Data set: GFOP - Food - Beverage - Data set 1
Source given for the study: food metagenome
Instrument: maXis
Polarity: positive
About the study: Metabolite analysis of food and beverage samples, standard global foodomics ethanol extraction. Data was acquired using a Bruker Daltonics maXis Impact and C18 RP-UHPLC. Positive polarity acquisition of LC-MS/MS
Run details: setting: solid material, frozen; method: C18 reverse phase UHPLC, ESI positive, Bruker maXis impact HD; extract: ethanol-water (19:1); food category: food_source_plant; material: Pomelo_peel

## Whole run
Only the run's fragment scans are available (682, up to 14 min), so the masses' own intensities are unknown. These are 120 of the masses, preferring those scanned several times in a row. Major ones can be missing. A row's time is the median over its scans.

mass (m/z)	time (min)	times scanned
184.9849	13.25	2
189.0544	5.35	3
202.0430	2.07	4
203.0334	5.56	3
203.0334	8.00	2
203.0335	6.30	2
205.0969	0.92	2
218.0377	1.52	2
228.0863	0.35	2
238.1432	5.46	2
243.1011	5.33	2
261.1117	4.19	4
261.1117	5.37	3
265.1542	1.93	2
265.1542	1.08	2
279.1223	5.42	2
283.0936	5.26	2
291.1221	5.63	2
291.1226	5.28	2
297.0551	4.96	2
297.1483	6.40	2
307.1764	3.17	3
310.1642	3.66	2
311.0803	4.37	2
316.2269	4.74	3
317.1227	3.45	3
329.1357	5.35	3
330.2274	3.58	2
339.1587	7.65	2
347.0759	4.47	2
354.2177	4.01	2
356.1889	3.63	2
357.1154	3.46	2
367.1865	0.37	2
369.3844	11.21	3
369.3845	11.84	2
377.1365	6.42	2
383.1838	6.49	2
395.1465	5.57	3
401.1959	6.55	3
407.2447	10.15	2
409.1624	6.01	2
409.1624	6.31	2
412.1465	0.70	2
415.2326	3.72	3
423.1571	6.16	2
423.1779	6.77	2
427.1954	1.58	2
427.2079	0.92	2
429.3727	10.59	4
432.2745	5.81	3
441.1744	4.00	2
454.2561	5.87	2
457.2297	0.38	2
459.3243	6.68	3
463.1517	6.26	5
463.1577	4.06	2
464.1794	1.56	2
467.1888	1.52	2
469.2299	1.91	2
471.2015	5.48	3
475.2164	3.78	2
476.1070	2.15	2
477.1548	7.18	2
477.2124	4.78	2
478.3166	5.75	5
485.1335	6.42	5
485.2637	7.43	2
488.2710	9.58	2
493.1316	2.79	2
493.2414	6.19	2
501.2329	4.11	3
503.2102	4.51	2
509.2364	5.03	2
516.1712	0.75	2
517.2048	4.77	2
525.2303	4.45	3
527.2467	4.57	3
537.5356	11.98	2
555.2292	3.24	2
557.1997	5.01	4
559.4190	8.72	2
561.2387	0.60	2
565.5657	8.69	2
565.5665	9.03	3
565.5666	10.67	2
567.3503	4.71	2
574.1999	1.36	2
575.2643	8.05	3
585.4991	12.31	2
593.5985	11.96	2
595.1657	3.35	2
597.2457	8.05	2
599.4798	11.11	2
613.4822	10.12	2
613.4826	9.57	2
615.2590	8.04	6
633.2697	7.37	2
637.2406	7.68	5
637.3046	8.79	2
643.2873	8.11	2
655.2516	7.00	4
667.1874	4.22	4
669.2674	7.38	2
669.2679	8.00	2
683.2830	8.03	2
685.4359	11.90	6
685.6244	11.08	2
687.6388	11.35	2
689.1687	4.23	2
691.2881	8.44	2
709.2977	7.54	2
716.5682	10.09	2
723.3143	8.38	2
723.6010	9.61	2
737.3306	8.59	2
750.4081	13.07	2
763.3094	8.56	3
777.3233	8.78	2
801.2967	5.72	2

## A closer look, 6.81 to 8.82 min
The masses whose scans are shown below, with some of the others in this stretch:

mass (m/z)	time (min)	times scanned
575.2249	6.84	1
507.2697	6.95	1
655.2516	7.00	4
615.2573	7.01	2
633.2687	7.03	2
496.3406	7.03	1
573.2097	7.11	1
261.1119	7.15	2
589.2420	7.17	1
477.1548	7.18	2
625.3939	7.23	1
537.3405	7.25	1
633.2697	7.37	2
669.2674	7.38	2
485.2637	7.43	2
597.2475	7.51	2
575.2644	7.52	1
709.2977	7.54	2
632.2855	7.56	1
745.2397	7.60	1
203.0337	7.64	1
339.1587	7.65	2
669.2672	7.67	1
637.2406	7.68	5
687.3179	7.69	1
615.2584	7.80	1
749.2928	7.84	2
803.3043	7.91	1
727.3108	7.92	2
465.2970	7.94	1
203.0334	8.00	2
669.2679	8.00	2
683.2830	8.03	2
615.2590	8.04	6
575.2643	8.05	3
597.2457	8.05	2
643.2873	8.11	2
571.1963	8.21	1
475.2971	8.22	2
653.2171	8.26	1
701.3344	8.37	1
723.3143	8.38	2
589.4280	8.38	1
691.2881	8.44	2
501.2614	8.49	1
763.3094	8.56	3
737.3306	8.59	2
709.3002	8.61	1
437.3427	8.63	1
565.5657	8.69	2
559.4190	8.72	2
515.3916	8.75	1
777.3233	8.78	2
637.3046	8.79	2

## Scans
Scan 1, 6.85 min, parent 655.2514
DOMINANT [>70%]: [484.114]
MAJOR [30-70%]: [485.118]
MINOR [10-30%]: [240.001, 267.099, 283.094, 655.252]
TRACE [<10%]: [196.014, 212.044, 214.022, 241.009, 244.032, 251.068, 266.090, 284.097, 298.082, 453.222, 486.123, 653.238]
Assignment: Ion C36H40NaO10+, likely [M+Na]+ of C36H40O10; structure open.
Ranked candidates for C36H40O10 [M+Na]+:
  COc1ccc2ccc(=O)oc2c1CC1OC2(C=Cc3c(cc4occc4c3OCC=C(C)CCC(O)C(C)(C)O)O2)OC1(C)C (in silico): 15%
  none of these: 85%

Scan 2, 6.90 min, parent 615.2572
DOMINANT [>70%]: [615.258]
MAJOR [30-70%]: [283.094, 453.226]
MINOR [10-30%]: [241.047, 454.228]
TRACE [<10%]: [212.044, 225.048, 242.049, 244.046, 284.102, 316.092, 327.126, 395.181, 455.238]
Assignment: Appears at about the same time as scan 1, and together they fit one molecule, C36H40O10, as [M+Na]+ there and [M+H-H2O]+ here. From this scan alone: Ion C34H40NaO9+, likely [M+Na]+ of C34H40O9; structure open.

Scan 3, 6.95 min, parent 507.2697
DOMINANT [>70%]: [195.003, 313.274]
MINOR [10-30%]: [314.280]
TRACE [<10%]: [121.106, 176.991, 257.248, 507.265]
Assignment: Assigned product ions: 313.274 C19H37O3+, 195.003 C3H9NaO6P+. Likely the lipid LPG 16:0 (C22H45O9P, [M+Na]+).

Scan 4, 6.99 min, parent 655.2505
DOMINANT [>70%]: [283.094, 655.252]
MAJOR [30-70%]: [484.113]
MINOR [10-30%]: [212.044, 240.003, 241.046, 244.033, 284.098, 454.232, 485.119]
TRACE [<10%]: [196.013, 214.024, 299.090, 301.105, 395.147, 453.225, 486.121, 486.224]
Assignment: Ion C36H40NaO10+, likely [M+Na]+ of C36H40O10; structure open.
Ranked candidates for C36H40O10 [M+Na]+:
  COc1ccc2ccc(=O)oc2c1CC1OC2(C=Cc3c(cc4occc4c3OCC=C(C)CCC(O)C(C)(C)O)O2)OC1(C)C (in silico): 15%
  none of these: 85%

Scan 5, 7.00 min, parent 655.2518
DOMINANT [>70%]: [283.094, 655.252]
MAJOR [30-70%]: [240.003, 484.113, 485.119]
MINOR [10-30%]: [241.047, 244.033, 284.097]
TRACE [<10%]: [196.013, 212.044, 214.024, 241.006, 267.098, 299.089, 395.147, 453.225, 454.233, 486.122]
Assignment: Ion C36H40NaO10+, likely [M+Na]+ of C36H40O10; structure open.
Ranked candidates for C36H40O10 [M+Na]+:
  COc1ccc2ccc(=O)oc2c1CC1OC2(C=Cc3c(cc4occc4c3OCC=C(C)CCC(O)C(C)(C)O)O2)OC1(C)C (in silico): 15%
  none of these: 85%

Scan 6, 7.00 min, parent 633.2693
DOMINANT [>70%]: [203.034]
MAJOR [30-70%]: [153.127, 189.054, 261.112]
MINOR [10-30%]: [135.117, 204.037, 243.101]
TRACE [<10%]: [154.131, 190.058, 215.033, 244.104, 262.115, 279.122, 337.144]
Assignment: Comes out with scan 1, and together they fit one molecule, C36H40O10, as [M+Na]+ there and [M+H]+ here. So this ion is probably C36H41O10+.
Ranked candidates for C36H40O10 [M+H]+:
  COc1ccc2ccc(=O)oc2c1CC(O)C(C)(C)OC(CCC(C)=CCOc1c2ccoc2cc2oc(=O)ccc12)C(C)(C)O (in silico): 13%
  none of these: 87%

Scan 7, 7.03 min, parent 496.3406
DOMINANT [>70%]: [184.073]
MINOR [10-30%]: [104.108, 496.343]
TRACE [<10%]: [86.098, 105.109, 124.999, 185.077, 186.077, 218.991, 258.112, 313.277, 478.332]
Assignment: Fragments are those of a lysophosphatidylcholine. Mass fits LPC 16:0, C24H50NO7P, as [M+H]+.

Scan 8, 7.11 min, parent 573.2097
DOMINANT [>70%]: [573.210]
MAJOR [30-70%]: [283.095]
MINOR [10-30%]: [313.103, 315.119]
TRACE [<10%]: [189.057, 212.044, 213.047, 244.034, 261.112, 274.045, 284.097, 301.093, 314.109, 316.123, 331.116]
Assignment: Ion C31H34NaO9+, likely [M+Na]+ of C31H34O9; structure open. This scan alone may not settle the call.

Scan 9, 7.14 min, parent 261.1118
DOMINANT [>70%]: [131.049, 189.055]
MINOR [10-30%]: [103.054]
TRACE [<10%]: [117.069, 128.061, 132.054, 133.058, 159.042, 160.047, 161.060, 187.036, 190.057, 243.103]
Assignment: Assigned product ions: 189.055 C11H9O3+, 161.060 C10H9O2+, 131.049 C9H7O+, 103.054 C8H7+. Composition C15H17O4+; not identified further.

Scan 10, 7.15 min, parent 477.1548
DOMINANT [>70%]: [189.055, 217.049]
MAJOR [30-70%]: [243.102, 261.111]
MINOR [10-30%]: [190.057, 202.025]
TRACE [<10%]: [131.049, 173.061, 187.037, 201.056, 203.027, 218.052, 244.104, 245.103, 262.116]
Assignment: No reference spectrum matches. Formula: undetermined.

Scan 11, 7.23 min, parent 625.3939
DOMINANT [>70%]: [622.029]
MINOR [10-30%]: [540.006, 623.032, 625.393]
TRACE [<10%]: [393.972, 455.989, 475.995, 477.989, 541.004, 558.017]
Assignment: Tentative composition C32H58NaO10+. This ion alone may not settle the call. Some main peaks are unassigned, so the spectrum may be mixed.

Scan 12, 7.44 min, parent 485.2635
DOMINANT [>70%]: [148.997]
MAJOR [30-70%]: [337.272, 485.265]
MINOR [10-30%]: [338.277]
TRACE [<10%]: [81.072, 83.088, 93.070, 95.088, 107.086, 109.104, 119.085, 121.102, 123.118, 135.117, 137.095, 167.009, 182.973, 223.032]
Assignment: [M+Na]+ of C23H43O7P; a weak lead is CCCCCC=CCC=CCCCCCCCC(=O)OCC(O)COP(=O)(O)OCC or something close to it. Class: Glycerophospholipids.
Ranked candidates for C23H43O7P [M+Na]+:
  CCCCCC=CCC=CCCCCCCCC(=O)OCC(O)COP(=O)(O)OCC: 35%
  CCCCCC=CCC=CCCCCCCCC(=O)OCC(O)COP(=O)(OC)OC (in silico): 7%
  none of these: 58%

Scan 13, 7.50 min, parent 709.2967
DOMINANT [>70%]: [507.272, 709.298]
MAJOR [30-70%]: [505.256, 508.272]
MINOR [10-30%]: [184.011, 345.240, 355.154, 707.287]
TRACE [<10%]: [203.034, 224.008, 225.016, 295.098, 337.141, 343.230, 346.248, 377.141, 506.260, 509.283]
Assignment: Tentative composition C40H46NaO10+. This scan alone may not settle the call.

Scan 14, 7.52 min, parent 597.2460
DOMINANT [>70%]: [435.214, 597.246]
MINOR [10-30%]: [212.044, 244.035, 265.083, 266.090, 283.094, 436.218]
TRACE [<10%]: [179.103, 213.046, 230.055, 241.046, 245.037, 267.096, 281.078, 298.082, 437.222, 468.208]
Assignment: Fragment formulas: 283.094 C15H16NaO4+, 281.078 C15H14NaO4+, 265.083 C15H14NaO3+. Ion C34H38NaO8+, likely [M+Na]+ of C34H38O8; structure open. Class: Coumarins and derivatives.

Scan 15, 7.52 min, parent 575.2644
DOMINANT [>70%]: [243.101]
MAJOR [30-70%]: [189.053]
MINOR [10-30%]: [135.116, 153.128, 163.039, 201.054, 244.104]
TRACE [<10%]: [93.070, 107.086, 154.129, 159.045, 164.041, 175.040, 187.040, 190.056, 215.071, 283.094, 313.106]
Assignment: Appears at about the same time as scan 14, and together they fit one molecule, C34H38O8, as [M+Na]+ there and [M+H]+ here. That would make the ion C34H39O8+.

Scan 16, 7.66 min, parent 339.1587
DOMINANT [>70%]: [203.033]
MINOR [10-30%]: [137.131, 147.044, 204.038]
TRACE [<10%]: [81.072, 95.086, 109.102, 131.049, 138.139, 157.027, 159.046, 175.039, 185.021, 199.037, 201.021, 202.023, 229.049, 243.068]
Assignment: Tentative composition C21H23O4+. This ion alone may not settle the call.

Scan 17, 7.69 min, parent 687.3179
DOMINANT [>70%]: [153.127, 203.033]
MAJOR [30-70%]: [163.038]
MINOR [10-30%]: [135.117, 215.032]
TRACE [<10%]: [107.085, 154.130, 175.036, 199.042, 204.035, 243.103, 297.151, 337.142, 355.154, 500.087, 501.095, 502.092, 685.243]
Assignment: Fragment formulas: 203.033 C11H7O4+, 153.127 C10H17O+. Tentative composition C40H47O10+.

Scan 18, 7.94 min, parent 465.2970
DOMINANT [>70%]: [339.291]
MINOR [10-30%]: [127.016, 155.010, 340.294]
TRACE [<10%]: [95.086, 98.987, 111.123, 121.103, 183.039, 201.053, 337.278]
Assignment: Composition C23H46O7P+; not identified further. This ion alone may not settle the call.

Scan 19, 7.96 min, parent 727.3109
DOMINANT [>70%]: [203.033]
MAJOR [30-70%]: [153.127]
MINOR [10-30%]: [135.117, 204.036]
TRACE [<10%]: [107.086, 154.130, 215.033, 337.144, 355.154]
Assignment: Composition C42H47O11+; not identified further. Class: Coumarins and derivatives.

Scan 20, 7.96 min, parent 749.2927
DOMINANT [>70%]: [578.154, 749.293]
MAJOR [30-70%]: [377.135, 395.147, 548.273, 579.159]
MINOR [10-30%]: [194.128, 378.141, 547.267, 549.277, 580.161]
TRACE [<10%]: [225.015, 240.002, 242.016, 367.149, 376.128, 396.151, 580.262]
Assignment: Assigned product ions: 579.159 C32H28NaO9+, 377.135 C21H22NaO5+, 367.149 C20H24NaO5+, 225.015 C11H6NaO4+. [M+Na]+ of C42H46O11; a weak lead is CC(=CCOc1c2c(cc3occc13)OC1(C=C2)OC(CCC(C)=CCOc2c3ccoc3cc3oc(=O)ccc23)C(C)(C)O1)CCC(O)C(C)(C)O or something close to it.
Ranked candidates for C42H46O11 [M+Na]+:
  CC(=CCOc1c2c(cc3occc13)OC1(C=C2)OC(CCC(C)=CCOc2c3ccoc3cc3oc(=O)ccc23)C(C)(C)O1)CCC(O)C(C)(C)O: 37%
  Paradisin A, CC(=CCOc1c2ccoc2cc2oc(=O)ccc12)CCC(OC(C)(C)C(O)CCC(C)=CCOc1c2ccoc2cc2oc(=O)ccc12)C(C)(C)O: 19%
  CC(=CCOc1c2c(cc3ccoc13)OC1(C=C2)OC(CCC(C)=CCOc2c3ccoc3cc3oc(=O)ccc23)C(C)(C)O1)CCC(O)C(C)(C)O: 4%
  none of these: 40%

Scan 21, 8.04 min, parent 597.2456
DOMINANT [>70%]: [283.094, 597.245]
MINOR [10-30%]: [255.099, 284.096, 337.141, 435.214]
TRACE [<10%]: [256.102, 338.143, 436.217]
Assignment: Peaks explained: 283.094 C15H16NaO4+, 255.099 C14H16NaO3+. Ion C34H38NaO8+, likely [M+Na]+ of C34H38O8; structure open.

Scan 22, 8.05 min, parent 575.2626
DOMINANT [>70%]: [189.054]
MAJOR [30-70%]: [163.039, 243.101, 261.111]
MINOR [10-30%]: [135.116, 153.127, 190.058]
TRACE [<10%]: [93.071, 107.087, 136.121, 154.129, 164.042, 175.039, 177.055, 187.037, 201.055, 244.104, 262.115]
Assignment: Comes out with scan 21, and together they fit one molecule, C34H38O8, as [M+Na]+ there and [M+H]+ here. So this ion is probably C34H39O8+.

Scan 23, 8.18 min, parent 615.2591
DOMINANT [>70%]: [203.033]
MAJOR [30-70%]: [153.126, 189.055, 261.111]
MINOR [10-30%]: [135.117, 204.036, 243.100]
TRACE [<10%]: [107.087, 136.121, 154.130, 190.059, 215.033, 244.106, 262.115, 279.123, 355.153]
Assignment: Tentative composition C36H39O9+. This ion alone may not settle the call.

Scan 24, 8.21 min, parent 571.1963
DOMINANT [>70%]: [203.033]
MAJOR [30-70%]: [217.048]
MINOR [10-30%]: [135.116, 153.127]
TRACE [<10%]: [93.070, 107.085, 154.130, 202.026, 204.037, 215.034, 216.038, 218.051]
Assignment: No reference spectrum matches. Candidate ion formulas, none certain: C21H35N2O16+, score 0.13. Low-mass fragments fit 153.127 C10H17O+, 135.116 C10H15+.

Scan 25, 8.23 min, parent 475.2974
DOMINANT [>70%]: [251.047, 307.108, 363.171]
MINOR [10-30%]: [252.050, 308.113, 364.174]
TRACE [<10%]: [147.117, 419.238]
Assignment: Fragment formulas: 363.171 C20H28O4P+, 307.108 C16H20O4P+, 251.047 C12H12O4P+, 147.117 C11H15+. Ion C28H44O4P+, likely [M+H]+ of C28H43O4P; structure open.

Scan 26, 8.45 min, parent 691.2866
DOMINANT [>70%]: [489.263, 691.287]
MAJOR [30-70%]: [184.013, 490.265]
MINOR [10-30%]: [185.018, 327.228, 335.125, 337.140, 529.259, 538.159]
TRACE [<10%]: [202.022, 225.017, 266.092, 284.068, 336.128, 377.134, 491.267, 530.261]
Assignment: [M+Na]+ of C40H44O9; a weak lead is CC(=CCOc1c2c(cc3occc13)OC1(C=C2)OC(CCC(C)=CCOc2ccc3ccc(=O)oc3c2)C(C)(C)O1)CCC1OC1(C)C or something close to it. This scan alone may not settle the call.
Ranked candidates for C40H44O9 [M+Na]+:
  CC(=CCOc1c2c(cc3occc13)OC1(C=C2)OC(CCC(C)=CCOc2ccc3ccc(=O)oc3c2)C(C)(C)O1)CCC1OC1(C)C: 24%
  CC(=CCOc1ccc2c(c1)OC1(C=C2)OC(CCC(C)=CCOc2c3ccoc3cc3oc(=O)ccc23)C(C)(C)O1)CCC1OC1(C)C: 11%
  CC(=CCOc1coc2cc3c(cc12)C=CC1(O3)OC(CCC(C)=CCOc2ccc3ccc(=O)oc3c2)C(C)(C)O1)CCC1OC1(C)C: 4%
  CC(=CCOc1cccc2c1C=CC1(O2)OC(CCC(C)=CCOc2c3ccoc3cc3oc(=O)ccc23)C(C)(C)O1)CCC1OC1(C)C: 4%
  CC(=CCOC1=CC2(Oc3cc4occc4cc31)OC(CCC(C)=CCOc1ccc3ccc(=O)oc3c1)C(C)(C)O2)CCC1OC1(C)C: 3%
  none of these: 54%

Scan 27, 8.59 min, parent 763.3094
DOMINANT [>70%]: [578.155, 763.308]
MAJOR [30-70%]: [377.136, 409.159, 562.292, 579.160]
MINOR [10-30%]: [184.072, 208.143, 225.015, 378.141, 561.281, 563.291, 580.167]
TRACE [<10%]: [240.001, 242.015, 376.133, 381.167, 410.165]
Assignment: Ion C43H48NaO11+, likely [M+Na]+ of C43H48O11; structure open.
Ranked candidates for C43H48O11 [M+Na]+:
  COC(C)(C)C(O)CCC(C)=CCOc1c2c(cc3occc13)OC1(C=C2)OC(CCC(C)=CCOc2c3ccoc3cc3oc(=O)ccc23)C(C)(C)O1 (in silico): 8%
  CC(=CCOc1c2c(cc3occc13)OC1(C=C2)OC(CCC(C)=CCOc2c3ccoc3cc3oc(=O)ccc23)C(C)(C)O1)CCCC(O)C(C)(C)O (in silico): 5%
  none of these: 87%

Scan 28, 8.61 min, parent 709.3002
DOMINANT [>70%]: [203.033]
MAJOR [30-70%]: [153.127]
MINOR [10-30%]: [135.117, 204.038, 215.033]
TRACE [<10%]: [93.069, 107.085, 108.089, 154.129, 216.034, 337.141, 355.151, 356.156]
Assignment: Composition C42H45O10+; not identified further.
Ranked candidates:
  Epoxybergamottin, CC(=CCOc1c2ccoc2cc2oc(=O)ccc12)CCC1OC1(C)C as [2M+H]+: 25%
  Lansiumarin C, C=C(C)C(O)CCC(C)=CCOc1c2occc2cc2ccc(=O)oc12 as [2M+H]+: 13%
  C=C(C)C(CCC(C)=CCOc1c2ccoc2cc2oc(=O)ccc12)OC(C)(C)C(O)CCC(C)=CCOc1c2ccoc2cc2oc(=O)ccc12 as [M+H]+: 10%
  CC(=CCOc1c2c(cc3occc13)OC1(C=C2)OC(CCC(C)=CCOc2c3ccoc3cc3oc(=O)ccc23)C(C)(C)O1)CCC1OC1(C)C as [M+H]+: 6%
  CC(=CCOc1c2occc2cc2ccc(=O)oc12)CCC1OC1(C)C as [2M+H]+: 6%
  none of these: 40%

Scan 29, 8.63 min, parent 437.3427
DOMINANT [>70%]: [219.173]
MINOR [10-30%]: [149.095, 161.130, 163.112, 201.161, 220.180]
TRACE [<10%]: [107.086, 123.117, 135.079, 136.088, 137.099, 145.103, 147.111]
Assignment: The ion at 219.173 would be the monomer if this is a proton-bound dimer. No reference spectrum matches. Formula: undetermined. Low-mass fragments fit 163.112 C11H15O+, 123.117 C9H15+.

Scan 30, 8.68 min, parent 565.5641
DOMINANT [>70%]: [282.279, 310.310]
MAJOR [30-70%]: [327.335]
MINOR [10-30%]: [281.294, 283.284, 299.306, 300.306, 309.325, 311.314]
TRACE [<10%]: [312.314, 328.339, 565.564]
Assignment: [M+H]+ of C36H72N2O2; a weak lead is N-[2-(hexadecanoylamino)ethyl]octadecanamide, CCCCCCCCCCCCCCCCCC(=O)NCCNC(=O)CCCCCCCCCCCCCCC or something close to it.
Ranked candidates for C36H72N2O2 [M+H]+:
  N-[2-(hexadecanoylamino)ethyl]octadecanamide, CCCCCCCCCCCCCCCCCC(=O)NCCNC(=O)CCCCCCCCCCCCCCC: 43%
  none of these: 57%

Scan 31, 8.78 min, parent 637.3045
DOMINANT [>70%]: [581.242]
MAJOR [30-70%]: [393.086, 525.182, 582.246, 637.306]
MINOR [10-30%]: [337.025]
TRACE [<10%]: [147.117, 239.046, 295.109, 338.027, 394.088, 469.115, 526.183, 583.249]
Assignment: Assigned product ions: 581.242 C29H43O8P2+, 393.086 C15H23O8P2+, 337.025 C18H10O5P+. Tentative composition C33H51O8P2+.
Ranked candidates for C33H50O8P2 [M+H]+:
  CC(C)(C)c1ccc(OP2(=O)OCC3(CO2)COP(=O)(Oc2ccc(C(C)(C)C)cc2C(C)(C)C)OC3)c(C(C)(C)C)c1: 47%
  none of these: 53%

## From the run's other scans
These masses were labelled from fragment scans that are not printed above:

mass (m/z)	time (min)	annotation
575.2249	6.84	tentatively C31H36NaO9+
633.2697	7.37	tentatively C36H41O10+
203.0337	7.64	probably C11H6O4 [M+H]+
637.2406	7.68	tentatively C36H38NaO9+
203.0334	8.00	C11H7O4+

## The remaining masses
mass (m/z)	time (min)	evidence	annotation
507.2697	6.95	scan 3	likely LPG 16:0, C22H45O9P [M+Na]+
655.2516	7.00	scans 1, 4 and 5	probably C36H40O10 [M+Na]+
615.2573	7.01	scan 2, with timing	probably C34H40O9 [M+Na]+, though it may just be [M+H-H2O]+ of the molecule that gives 655.2516 (C36H40O10)
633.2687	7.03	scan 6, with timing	probably [M+H]+ of the molecule that gives 655.2516 (C36H40O10)
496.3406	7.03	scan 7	LPC 16:0, C24H50NO7P [M+H]+
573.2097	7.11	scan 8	probably C31H34O9 [M+Na]+
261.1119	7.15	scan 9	C15H17O4+
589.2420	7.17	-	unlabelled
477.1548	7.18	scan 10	unlabelled
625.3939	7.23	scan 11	tentatively C32H58NaO10+ (the spectrum may be mixed)
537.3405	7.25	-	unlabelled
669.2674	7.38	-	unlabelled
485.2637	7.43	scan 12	tentatively CCCCCC=CCC=CCCCCCCCC(=O)OCC(O)COP(=O)(O)OCC or an isomer, C23H43O7P [M+Na]+
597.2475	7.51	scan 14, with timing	probably [M+Na]+ of the molecule that gives 575.2644 (C34H38O8)
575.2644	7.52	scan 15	probably C34H38O8 [M+H]+
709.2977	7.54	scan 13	tentatively C40H46NaO10+
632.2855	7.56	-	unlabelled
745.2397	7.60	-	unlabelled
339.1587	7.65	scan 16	tentatively C21H23O4+
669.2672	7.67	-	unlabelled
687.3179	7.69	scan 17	tentatively C40H47O10+
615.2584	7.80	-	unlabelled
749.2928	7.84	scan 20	tentatively CC(=CCOc1c2c(cc3occc13)OC1(C=C2)OC(CCC(C)=CCOc2c3ccoc3cc3oc(=O)ccc23)C(C)(C)O1)CCC(O)C(C)(C)O or an isomer, C42H46O11 [M+Na]+
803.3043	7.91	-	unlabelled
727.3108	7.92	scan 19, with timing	probably [M+H]+ of the molecule that gives 749.2928 (C42H46O11)
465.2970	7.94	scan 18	probably C23H46O7P+
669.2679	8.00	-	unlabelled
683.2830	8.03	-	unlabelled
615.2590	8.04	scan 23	tentatively C36H39O9+
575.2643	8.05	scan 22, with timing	probably [M+H]+ of the molecule that gives 597.2457 (C34H38O8)
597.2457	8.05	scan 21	probably C34H38O8 [M+Na]+
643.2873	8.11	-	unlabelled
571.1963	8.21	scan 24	unlabelled
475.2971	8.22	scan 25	probably C28H43O4P [M+H]+
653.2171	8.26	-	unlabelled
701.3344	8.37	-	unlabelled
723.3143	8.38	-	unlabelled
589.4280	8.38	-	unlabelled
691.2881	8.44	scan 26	tentatively CC(=CCOc1c2c(cc3occc13)OC1(C=C2)OC(CCC(C)=CCOc2ccc3ccc(=O)oc3c2)C(C)(C)O1)CCC1OC1(C)C or an isomer, C40H44O9 [M+Na]+
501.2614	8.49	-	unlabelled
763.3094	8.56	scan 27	probably C43H48O11 [M+Na]+
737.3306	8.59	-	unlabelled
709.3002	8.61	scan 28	C42H45O10+
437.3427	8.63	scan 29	unlabelled
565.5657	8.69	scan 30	tentatively N-[2-(hexadecanoylamino)ethyl]octadecanamide or an isomer, C36H72N2O2 [M+H]+, usually a lab contaminant
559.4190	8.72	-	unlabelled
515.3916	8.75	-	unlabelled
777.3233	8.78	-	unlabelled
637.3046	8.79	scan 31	tentatively C33H51O8P2+

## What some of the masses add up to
- At 7.00 min, 2 masses probably come from one molecule, C36H40O10: 655.2516 [M+Na]+ and 633.2687 [M+H]+.
- At 7.52 min, 2 masses probably come from one molecule, C34H38O8: 575.2644 [M+H]+ and 597.2475 [M+Na]+.
- At 7.84 min, 2 masses probably come from one molecule, tentatively CC(=CCOc1c2c(cc3occc13)OC1(C=C2)OC(CCC(C)=CCOc2c3ccoc3cc3oc(=O)ccc23)C(C)(C)O1)CCC(O)C(C)(C)O or an isomer (C42H46O11): 749.2928 [M+Na]+ and 727.3108 [M+H]+.
- At 8.05 min, 2 masses probably come from one molecule, C34H38O8: 597.2457 [M+Na]+ and 575.2643 [M+H]+.